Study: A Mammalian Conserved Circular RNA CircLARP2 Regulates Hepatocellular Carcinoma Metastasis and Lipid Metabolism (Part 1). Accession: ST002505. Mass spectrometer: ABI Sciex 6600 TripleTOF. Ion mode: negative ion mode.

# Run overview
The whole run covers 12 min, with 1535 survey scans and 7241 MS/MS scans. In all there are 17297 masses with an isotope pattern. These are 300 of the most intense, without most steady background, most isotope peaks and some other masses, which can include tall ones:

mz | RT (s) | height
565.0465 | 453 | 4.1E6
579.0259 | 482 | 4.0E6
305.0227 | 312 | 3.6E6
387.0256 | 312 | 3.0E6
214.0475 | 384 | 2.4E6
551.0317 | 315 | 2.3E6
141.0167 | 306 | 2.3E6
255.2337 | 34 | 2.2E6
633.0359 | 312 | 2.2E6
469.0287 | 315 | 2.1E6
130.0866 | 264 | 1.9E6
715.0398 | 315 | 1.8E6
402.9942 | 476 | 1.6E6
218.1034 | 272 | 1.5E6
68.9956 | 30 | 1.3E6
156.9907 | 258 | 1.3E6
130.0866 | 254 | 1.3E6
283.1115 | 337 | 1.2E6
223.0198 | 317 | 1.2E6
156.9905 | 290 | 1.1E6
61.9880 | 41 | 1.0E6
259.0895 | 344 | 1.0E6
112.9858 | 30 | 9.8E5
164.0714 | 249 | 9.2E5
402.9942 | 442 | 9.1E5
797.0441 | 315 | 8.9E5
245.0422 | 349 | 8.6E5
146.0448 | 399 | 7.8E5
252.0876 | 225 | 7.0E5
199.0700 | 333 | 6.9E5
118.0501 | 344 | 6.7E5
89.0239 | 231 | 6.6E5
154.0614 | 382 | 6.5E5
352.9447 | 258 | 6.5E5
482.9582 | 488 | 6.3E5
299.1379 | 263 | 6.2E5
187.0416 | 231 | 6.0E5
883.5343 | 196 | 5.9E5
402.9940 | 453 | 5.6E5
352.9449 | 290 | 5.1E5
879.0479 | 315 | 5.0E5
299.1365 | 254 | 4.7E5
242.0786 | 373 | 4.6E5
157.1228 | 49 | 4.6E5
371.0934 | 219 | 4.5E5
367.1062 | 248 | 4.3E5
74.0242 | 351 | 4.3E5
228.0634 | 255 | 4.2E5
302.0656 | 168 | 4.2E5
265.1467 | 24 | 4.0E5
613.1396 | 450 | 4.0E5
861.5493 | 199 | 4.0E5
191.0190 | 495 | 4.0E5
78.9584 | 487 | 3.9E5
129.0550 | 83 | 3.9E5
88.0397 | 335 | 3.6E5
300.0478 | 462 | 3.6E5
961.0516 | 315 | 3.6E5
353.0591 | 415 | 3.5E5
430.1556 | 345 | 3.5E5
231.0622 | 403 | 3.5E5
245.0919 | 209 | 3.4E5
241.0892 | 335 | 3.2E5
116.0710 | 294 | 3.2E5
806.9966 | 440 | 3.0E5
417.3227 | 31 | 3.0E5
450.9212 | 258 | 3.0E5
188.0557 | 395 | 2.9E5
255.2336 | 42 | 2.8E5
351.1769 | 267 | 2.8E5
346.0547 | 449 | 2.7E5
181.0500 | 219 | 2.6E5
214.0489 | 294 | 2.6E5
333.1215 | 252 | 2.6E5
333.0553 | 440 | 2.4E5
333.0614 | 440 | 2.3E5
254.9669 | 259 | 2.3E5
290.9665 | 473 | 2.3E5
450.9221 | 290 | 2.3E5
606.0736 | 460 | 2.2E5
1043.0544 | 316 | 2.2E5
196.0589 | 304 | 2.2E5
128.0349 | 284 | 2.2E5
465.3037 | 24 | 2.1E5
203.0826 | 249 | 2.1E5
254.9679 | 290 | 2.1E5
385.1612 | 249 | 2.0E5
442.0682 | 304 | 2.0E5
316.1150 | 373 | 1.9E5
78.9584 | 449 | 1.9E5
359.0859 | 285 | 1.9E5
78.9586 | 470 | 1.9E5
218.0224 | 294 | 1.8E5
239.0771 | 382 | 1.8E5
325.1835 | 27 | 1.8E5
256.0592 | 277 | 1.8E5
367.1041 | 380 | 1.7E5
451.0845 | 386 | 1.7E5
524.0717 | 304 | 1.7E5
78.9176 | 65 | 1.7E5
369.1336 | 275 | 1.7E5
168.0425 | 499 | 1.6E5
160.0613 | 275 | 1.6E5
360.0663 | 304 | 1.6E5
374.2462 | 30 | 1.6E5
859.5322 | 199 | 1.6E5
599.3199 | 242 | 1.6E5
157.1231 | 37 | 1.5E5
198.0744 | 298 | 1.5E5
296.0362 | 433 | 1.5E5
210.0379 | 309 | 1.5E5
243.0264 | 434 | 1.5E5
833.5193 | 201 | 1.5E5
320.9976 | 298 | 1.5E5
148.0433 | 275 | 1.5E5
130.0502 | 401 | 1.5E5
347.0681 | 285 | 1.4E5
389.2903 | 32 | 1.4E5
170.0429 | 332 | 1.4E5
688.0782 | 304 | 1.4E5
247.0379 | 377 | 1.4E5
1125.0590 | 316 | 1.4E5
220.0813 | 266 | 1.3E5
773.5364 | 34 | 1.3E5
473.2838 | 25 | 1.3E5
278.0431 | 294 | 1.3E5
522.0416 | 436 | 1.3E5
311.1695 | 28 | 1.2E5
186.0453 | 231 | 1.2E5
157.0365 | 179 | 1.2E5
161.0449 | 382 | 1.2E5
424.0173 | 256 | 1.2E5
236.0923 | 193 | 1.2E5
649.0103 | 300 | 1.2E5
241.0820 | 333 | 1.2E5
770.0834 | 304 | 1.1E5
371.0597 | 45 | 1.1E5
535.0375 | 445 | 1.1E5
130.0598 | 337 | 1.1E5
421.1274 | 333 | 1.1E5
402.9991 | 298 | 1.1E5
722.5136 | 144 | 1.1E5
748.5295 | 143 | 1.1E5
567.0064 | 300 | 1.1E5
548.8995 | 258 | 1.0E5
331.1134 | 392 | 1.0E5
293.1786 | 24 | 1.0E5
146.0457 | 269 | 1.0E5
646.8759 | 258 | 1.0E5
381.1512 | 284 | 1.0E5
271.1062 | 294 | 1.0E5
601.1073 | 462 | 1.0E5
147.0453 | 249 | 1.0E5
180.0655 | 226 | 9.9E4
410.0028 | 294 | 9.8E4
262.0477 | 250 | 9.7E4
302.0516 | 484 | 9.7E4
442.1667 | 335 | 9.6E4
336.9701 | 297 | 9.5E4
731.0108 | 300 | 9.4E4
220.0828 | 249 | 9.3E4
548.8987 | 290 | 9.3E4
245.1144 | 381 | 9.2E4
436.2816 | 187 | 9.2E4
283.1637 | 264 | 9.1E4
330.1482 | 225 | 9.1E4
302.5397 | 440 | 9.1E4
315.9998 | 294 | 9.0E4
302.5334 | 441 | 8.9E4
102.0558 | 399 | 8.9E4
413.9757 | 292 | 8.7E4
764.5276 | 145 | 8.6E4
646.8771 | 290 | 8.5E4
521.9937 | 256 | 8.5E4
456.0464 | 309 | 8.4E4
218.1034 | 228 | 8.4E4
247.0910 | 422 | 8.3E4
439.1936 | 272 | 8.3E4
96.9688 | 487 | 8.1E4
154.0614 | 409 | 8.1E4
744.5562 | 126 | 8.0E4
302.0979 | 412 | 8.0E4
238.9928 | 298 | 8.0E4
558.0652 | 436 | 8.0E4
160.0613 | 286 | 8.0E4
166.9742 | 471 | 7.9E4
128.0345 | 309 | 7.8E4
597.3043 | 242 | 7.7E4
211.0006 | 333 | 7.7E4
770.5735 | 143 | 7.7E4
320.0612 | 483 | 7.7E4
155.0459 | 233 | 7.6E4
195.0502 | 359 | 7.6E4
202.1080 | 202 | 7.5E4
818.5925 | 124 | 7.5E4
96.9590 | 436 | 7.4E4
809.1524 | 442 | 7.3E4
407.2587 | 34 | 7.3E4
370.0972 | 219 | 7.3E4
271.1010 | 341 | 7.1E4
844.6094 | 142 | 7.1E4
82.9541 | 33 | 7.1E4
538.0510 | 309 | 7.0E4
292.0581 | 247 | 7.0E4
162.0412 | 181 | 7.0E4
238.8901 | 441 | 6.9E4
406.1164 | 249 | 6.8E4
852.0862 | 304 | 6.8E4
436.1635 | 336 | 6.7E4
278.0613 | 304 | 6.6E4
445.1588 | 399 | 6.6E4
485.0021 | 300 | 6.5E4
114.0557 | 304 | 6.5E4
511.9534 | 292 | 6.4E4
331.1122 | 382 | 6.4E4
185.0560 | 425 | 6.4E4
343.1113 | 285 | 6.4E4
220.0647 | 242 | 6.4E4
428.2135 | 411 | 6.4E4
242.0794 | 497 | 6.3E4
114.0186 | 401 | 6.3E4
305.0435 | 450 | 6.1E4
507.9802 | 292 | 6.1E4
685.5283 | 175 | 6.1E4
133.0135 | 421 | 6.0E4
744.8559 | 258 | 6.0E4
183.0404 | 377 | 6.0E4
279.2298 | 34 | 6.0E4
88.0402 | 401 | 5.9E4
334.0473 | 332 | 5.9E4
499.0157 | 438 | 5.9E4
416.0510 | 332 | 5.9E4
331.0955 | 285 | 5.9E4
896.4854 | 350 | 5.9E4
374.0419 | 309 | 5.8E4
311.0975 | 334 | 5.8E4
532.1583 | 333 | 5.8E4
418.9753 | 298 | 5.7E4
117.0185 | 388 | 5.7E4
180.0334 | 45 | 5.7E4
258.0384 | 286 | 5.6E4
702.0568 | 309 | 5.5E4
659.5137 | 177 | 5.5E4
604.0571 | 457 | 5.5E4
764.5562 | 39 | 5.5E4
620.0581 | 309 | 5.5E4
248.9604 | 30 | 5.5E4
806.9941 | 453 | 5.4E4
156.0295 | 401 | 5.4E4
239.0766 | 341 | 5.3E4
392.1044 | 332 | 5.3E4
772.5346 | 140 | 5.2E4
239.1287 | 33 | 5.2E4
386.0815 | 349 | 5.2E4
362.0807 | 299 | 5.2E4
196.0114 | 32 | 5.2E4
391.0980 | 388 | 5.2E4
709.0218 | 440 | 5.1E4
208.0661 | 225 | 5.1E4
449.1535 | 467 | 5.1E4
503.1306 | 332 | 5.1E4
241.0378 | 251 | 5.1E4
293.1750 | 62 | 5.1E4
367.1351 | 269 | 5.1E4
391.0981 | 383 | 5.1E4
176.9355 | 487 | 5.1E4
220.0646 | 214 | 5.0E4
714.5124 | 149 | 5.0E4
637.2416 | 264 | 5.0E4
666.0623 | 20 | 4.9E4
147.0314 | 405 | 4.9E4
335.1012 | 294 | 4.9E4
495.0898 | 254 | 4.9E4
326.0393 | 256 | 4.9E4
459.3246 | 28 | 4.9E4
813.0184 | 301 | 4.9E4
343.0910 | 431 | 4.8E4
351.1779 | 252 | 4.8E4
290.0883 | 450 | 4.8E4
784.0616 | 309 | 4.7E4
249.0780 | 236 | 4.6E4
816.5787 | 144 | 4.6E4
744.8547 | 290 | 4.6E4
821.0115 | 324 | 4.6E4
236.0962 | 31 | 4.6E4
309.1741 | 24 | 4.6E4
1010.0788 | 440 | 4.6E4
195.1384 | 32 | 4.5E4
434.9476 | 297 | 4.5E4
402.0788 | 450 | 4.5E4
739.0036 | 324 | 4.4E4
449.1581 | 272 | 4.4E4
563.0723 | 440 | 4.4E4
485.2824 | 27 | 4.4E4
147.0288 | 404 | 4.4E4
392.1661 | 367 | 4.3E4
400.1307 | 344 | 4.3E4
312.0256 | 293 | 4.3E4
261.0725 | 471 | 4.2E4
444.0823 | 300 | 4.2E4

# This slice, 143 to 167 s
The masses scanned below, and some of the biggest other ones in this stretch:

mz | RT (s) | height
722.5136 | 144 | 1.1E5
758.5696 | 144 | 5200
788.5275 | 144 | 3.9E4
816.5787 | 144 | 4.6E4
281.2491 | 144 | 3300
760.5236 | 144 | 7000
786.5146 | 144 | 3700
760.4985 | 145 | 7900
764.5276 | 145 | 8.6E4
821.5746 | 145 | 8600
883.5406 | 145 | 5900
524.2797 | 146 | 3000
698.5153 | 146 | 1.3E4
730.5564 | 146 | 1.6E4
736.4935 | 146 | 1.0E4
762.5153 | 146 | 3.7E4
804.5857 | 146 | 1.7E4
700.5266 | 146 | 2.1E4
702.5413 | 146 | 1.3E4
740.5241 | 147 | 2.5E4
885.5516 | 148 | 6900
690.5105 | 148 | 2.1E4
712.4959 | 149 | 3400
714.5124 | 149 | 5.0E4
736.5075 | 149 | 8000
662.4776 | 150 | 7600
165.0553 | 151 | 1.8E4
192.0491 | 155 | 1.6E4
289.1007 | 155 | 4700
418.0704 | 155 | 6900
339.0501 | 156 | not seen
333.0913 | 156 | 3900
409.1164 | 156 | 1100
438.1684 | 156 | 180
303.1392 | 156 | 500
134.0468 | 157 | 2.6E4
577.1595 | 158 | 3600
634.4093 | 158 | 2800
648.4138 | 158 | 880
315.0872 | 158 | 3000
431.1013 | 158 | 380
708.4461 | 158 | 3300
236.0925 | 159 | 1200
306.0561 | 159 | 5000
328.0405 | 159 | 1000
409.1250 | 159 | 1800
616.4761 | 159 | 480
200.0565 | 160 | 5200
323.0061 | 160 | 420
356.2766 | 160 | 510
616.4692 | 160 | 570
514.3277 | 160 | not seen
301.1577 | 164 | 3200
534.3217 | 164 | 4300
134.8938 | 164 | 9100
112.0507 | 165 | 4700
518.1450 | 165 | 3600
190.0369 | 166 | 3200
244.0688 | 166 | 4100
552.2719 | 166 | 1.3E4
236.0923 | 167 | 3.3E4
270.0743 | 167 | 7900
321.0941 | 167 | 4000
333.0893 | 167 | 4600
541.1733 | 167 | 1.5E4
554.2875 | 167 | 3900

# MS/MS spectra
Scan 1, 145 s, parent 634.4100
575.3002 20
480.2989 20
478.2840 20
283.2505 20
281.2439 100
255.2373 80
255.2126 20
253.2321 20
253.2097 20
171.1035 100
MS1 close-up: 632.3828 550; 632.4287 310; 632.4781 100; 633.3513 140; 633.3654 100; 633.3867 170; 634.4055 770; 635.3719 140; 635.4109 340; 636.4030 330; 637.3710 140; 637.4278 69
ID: Fragments: 255.2126 C19H27-, 171.1035 C9H15O3-. Best ion formula, uncertain: C32H61NO9P-.

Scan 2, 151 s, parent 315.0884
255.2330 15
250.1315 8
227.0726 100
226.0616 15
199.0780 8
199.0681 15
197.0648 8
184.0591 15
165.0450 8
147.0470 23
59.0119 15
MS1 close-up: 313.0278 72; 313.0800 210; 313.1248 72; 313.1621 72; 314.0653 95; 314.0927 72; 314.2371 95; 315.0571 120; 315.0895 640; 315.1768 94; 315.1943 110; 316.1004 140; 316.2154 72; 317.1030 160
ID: Best ion formula, uncertain: C17H15O6-. This scan alone may not settle the call. Estimated probability 0.72.

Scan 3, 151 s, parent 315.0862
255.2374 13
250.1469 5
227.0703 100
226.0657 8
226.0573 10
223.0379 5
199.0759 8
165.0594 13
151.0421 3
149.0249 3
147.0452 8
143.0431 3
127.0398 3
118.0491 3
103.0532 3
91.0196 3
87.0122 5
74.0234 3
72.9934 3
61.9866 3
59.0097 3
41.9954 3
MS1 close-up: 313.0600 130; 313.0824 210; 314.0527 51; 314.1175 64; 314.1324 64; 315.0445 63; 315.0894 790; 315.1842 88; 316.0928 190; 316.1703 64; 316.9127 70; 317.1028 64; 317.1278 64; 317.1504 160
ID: Best ion formula, uncertain: C17H15O6-. This scan alone may not settle the call. Estimated probability 0.72.

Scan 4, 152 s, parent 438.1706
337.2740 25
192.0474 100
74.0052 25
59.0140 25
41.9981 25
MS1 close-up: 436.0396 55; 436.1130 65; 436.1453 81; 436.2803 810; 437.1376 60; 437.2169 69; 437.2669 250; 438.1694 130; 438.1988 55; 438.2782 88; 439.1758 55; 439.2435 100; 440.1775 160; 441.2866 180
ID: By mass alone: 59.0140 C2H3O2-. Formula candidates: C25H25FNO5-, score 0.15. The spectrum may be mixed.

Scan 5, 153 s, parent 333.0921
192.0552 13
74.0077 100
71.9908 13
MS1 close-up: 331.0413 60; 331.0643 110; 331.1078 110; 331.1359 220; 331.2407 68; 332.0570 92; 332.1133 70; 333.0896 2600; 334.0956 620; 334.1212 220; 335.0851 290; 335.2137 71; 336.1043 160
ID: Assigned ions: 74.0077 C2H4NS-, 71.9908 C2H2NS-. [M-H]- of C16H18N2O4S; probably Penicillin G, CC1(C)SC2C(NC(=O)Cc3ccccc3)C(=O)N2C1C(=O)O or a near isomer. Estimated probability 0.86. Class: Peptidomimetics.

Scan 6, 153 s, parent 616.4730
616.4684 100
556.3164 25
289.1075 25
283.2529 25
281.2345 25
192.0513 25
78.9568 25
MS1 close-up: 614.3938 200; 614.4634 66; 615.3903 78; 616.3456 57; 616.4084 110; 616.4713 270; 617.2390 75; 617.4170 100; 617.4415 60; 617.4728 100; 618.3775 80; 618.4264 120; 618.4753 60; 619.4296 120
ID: Best ion formula, uncertain: C34H67NO6P-. The spectrum may be mixed.

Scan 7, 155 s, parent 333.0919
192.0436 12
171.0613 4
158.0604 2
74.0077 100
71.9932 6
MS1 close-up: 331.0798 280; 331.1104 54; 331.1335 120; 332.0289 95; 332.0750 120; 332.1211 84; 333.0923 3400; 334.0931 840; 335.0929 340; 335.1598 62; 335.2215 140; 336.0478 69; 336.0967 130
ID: Putatively Penicillin G (C16H18N2O4S, [M-H]-): CC1(C)SC2C(N=C(O)Cc3ccccc3)C(=O)N2C1C(=O)O

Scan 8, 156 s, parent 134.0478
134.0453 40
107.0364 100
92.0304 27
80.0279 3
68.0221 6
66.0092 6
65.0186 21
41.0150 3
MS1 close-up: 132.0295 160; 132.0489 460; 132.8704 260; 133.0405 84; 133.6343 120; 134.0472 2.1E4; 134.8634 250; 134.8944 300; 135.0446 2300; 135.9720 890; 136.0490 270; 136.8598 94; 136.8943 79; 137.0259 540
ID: Losses from the precursor: HCN to 107.0364. [M-H]- of C5H5N5; probably Adenine, Nc1nc[nH]c2ncnc1-2 or a near isomer. Estimated probability 0.71.
Candidates for C5H5N5 [M-H]-, with the chance of each:
- Adenine, Nc1nc[nH]c2ncnc1-2: 0.45
- none of these: 0.55

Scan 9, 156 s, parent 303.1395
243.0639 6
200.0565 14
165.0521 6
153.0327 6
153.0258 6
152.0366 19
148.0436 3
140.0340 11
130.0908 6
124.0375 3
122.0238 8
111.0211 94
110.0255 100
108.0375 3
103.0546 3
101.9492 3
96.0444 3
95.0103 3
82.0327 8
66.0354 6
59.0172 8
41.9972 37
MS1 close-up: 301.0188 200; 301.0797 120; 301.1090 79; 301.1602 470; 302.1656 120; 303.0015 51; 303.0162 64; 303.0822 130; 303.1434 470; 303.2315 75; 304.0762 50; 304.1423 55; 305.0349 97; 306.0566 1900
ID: By mass alone: 110.0255 C5H4NO2-, 66.0354 C4H4N-.

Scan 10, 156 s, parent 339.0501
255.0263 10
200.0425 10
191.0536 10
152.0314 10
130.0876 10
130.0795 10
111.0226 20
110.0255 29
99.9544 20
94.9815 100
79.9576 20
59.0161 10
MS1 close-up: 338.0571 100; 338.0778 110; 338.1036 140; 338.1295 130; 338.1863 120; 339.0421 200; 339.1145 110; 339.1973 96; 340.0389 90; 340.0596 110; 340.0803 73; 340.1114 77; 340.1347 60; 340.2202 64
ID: Reads as inorganic or metal-containing ion. This scan alone may not settle the call. Estimated probability 0.78.

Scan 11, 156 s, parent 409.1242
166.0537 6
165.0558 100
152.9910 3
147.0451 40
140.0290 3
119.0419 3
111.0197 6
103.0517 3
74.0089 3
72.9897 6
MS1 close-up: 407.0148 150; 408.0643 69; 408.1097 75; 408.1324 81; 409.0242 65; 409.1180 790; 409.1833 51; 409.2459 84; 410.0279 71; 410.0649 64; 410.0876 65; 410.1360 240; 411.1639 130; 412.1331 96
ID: Not annotated.

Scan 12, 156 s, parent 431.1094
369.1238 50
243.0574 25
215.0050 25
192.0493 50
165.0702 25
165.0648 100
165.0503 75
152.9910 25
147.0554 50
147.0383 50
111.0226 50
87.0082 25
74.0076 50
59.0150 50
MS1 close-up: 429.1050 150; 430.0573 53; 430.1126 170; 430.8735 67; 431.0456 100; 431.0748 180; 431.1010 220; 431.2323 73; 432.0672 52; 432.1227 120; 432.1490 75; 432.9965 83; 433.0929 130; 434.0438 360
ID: By mass alone: 87.0082 C3H3O3-, 59.0150 C2H3O2-.

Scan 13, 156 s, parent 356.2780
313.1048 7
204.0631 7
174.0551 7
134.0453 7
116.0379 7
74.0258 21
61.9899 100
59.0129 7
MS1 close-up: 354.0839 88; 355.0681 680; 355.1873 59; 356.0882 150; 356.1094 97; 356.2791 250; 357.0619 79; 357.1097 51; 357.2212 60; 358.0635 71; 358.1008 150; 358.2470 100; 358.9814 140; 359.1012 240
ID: By mass alone: 74.0258 C2H4NO2-, 59.0129 C2H3O2-. The spectrum may be mixed.

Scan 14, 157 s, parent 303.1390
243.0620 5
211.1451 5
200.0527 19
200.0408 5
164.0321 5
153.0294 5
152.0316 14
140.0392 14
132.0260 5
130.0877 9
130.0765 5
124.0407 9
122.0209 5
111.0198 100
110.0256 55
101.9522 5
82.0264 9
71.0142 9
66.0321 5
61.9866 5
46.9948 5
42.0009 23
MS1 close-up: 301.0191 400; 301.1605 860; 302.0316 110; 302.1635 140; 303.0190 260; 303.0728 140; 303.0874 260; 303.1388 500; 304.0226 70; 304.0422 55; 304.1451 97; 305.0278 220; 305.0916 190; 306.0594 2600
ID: By mass alone: 110.0256 C5H4NO2-, 71.0142 C3H3O2-. The spectrum may be mixed.

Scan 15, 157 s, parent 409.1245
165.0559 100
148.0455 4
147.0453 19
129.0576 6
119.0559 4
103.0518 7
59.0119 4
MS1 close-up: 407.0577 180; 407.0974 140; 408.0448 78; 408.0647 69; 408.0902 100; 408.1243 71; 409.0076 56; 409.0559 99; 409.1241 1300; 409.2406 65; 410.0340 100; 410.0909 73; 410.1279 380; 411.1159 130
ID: Unknown.

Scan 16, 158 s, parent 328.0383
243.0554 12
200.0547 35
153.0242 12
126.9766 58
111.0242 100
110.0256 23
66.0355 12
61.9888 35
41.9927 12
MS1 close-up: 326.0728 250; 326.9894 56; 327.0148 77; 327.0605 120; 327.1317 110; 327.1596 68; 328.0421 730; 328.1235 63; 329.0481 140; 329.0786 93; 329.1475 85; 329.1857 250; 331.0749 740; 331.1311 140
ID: By mass alone: 110.0256 C5H4NO2-, 66.0355 C4H4N-.

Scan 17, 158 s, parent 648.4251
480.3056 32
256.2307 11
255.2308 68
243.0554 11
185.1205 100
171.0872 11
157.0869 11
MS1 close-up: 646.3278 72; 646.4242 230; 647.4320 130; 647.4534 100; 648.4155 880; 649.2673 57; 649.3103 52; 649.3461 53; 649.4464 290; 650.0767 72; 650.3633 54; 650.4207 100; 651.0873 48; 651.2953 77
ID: Fragments: 480.3056 C23H47NO7P-, 255.2308 C16H31O2-. Probably PC 25:1;O, C33H64NO9P, as [M-H]-. Estimated probability 0.71.

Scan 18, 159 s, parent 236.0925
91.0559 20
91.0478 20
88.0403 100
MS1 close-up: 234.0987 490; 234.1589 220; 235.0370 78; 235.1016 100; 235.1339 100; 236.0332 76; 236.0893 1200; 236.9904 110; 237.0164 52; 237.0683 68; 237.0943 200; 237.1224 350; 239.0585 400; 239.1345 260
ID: Assigned product ions: 91.0559 C7H7-, 88.0403 C3H6NO2-. C12H14NO4-; most likely C12H15NO4 as [M-H]-. No structure assigned. Estimated probability 0.90.

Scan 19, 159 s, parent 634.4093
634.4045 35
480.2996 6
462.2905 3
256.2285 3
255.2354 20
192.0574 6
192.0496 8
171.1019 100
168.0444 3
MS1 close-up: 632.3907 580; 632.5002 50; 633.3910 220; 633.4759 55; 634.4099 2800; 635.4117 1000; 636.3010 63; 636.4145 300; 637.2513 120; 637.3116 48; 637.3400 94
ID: C32H61NO9P-; most likely C32H62NO9P as [M-H]-. No structure assigned. Estimated probability 0.93. Class: Glycerophospholipids. This scan alone may not settle the call.
Candidates for C32H62NO9P [M-H]-, with the chance of each:
- CCCCCCCCCCCCCCCC(=O)OCC(COP(=O)(O)OCCN(C)C)OC(=O)CCCCCCCC=O: 0.13
- none of these: 0.87

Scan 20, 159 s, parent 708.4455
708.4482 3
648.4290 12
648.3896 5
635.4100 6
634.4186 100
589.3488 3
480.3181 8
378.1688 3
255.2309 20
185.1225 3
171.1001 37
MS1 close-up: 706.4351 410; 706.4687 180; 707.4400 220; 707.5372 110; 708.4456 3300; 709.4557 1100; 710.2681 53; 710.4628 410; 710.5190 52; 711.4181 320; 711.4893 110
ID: Best ion formula, uncertain: C35H67NO11P-. This ion alone may not settle the call.

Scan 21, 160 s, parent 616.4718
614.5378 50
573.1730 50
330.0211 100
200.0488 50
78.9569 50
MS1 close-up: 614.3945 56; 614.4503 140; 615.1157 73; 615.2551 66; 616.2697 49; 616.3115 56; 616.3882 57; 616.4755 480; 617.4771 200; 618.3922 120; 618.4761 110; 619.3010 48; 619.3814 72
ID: Best ion formula, uncertain: C34H67NO6P-. The spectrum may be mixed.

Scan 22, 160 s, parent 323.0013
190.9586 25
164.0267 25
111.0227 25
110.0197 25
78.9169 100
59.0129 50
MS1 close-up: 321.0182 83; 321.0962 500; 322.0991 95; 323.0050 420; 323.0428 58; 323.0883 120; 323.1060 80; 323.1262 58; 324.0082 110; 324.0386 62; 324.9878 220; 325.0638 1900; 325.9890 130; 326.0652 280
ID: Losses from the precursor: C5H8O4 to 190.9586. By mass alone: 59.0129 C2H3O2-.

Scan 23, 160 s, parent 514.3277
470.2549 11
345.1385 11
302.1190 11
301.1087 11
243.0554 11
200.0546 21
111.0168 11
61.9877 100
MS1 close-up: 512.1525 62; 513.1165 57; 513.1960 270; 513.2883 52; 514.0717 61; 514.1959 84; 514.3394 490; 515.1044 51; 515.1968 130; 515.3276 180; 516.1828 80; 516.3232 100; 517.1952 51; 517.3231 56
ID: Formula candidates: C29H44N3O5-, score 0.16.

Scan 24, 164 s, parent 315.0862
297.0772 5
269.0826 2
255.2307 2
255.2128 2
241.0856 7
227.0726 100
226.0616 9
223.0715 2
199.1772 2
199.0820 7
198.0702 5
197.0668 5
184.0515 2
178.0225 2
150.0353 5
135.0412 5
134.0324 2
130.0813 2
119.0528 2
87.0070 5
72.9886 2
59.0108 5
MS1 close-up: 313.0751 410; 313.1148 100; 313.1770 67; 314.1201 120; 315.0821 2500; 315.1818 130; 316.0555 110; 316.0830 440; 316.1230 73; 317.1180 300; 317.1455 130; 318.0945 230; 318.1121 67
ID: Best ion formula, uncertain: C17H15O6-. This scan alone may not settle the call. Estimated probability 0.85.

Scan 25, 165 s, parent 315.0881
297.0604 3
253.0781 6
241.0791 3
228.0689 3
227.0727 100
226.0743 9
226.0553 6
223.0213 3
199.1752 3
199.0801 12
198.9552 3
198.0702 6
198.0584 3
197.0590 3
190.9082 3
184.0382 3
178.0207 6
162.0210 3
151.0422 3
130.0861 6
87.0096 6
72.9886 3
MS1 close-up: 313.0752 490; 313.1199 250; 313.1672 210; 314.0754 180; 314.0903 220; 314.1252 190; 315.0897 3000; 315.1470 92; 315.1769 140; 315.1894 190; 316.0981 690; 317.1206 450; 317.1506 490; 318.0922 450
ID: Best ion formula, uncertain: C17H15O6-. This scan alone may not settle the call. Estimated probability 0.85.

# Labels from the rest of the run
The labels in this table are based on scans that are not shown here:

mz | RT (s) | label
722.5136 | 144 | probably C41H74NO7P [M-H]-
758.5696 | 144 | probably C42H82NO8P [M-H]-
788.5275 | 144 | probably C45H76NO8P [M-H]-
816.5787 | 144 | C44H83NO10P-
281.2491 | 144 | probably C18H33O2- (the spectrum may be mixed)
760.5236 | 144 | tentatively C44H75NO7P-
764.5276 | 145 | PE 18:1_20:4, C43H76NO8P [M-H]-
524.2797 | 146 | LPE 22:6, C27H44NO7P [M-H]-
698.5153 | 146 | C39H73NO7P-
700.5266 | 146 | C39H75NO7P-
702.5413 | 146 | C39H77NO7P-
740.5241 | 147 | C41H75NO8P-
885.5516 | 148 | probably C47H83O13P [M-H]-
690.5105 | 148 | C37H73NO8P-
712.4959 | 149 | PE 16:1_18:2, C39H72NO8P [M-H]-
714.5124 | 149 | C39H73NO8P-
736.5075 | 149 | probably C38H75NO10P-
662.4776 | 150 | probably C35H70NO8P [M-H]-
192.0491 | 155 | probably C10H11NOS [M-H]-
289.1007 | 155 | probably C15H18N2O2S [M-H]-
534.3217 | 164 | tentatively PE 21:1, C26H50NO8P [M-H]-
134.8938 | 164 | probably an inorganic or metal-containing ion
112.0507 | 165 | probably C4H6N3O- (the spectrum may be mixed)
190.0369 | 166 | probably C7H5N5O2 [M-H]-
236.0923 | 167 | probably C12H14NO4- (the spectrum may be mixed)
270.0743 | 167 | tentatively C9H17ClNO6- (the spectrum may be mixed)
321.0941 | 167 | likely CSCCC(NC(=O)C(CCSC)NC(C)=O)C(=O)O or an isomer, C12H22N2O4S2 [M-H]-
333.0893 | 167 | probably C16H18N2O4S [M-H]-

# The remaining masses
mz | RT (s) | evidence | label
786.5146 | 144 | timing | probably [M+Na-2H]- of the molecule that gives 764.5276 (PE 18:1_20:4)
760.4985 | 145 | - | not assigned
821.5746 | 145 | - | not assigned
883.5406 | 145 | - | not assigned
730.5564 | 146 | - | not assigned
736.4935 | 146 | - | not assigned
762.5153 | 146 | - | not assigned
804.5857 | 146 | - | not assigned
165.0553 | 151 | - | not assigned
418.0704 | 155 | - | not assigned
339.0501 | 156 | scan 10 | probably an inorganic or metal-containing ion (not in the survey scan, so doubtful)
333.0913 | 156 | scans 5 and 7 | likely Penicillin G or an isomer, C16H18N2O4S [M-H]-
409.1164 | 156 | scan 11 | not assigned
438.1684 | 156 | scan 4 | not assigned
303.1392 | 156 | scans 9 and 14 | not assigned
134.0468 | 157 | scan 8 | likely Adenine or an isomer, C5H5N5 [M-H]-
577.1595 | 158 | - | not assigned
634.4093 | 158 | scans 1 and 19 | probably C32H62NO9P [M-H]-
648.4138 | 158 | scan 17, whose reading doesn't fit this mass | not assigned
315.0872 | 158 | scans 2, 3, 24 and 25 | tentatively C17H15O6-
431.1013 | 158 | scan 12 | not assigned
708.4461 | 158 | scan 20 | tentatively C35H67NO11P-
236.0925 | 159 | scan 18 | probably C12H15NO4 [M-H]-
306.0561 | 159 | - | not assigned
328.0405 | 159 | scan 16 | not assigned
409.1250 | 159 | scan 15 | not assigned
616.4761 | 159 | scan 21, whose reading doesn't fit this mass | not assigned
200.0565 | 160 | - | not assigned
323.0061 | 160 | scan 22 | not assigned
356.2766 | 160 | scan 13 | not assigned
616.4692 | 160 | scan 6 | tentatively C34H67NO6P- (the spectrum may be mixed)
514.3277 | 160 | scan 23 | not assigned
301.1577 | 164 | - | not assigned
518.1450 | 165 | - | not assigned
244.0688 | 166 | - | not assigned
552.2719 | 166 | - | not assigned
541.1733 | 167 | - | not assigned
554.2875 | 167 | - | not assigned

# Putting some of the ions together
- At 145 s, 2 masses probably come from one molecule, PE 18:1_20:4 (C43H76NO8P): 764.5276 [M-H]- and 786.5146 [M+Na-2H]-.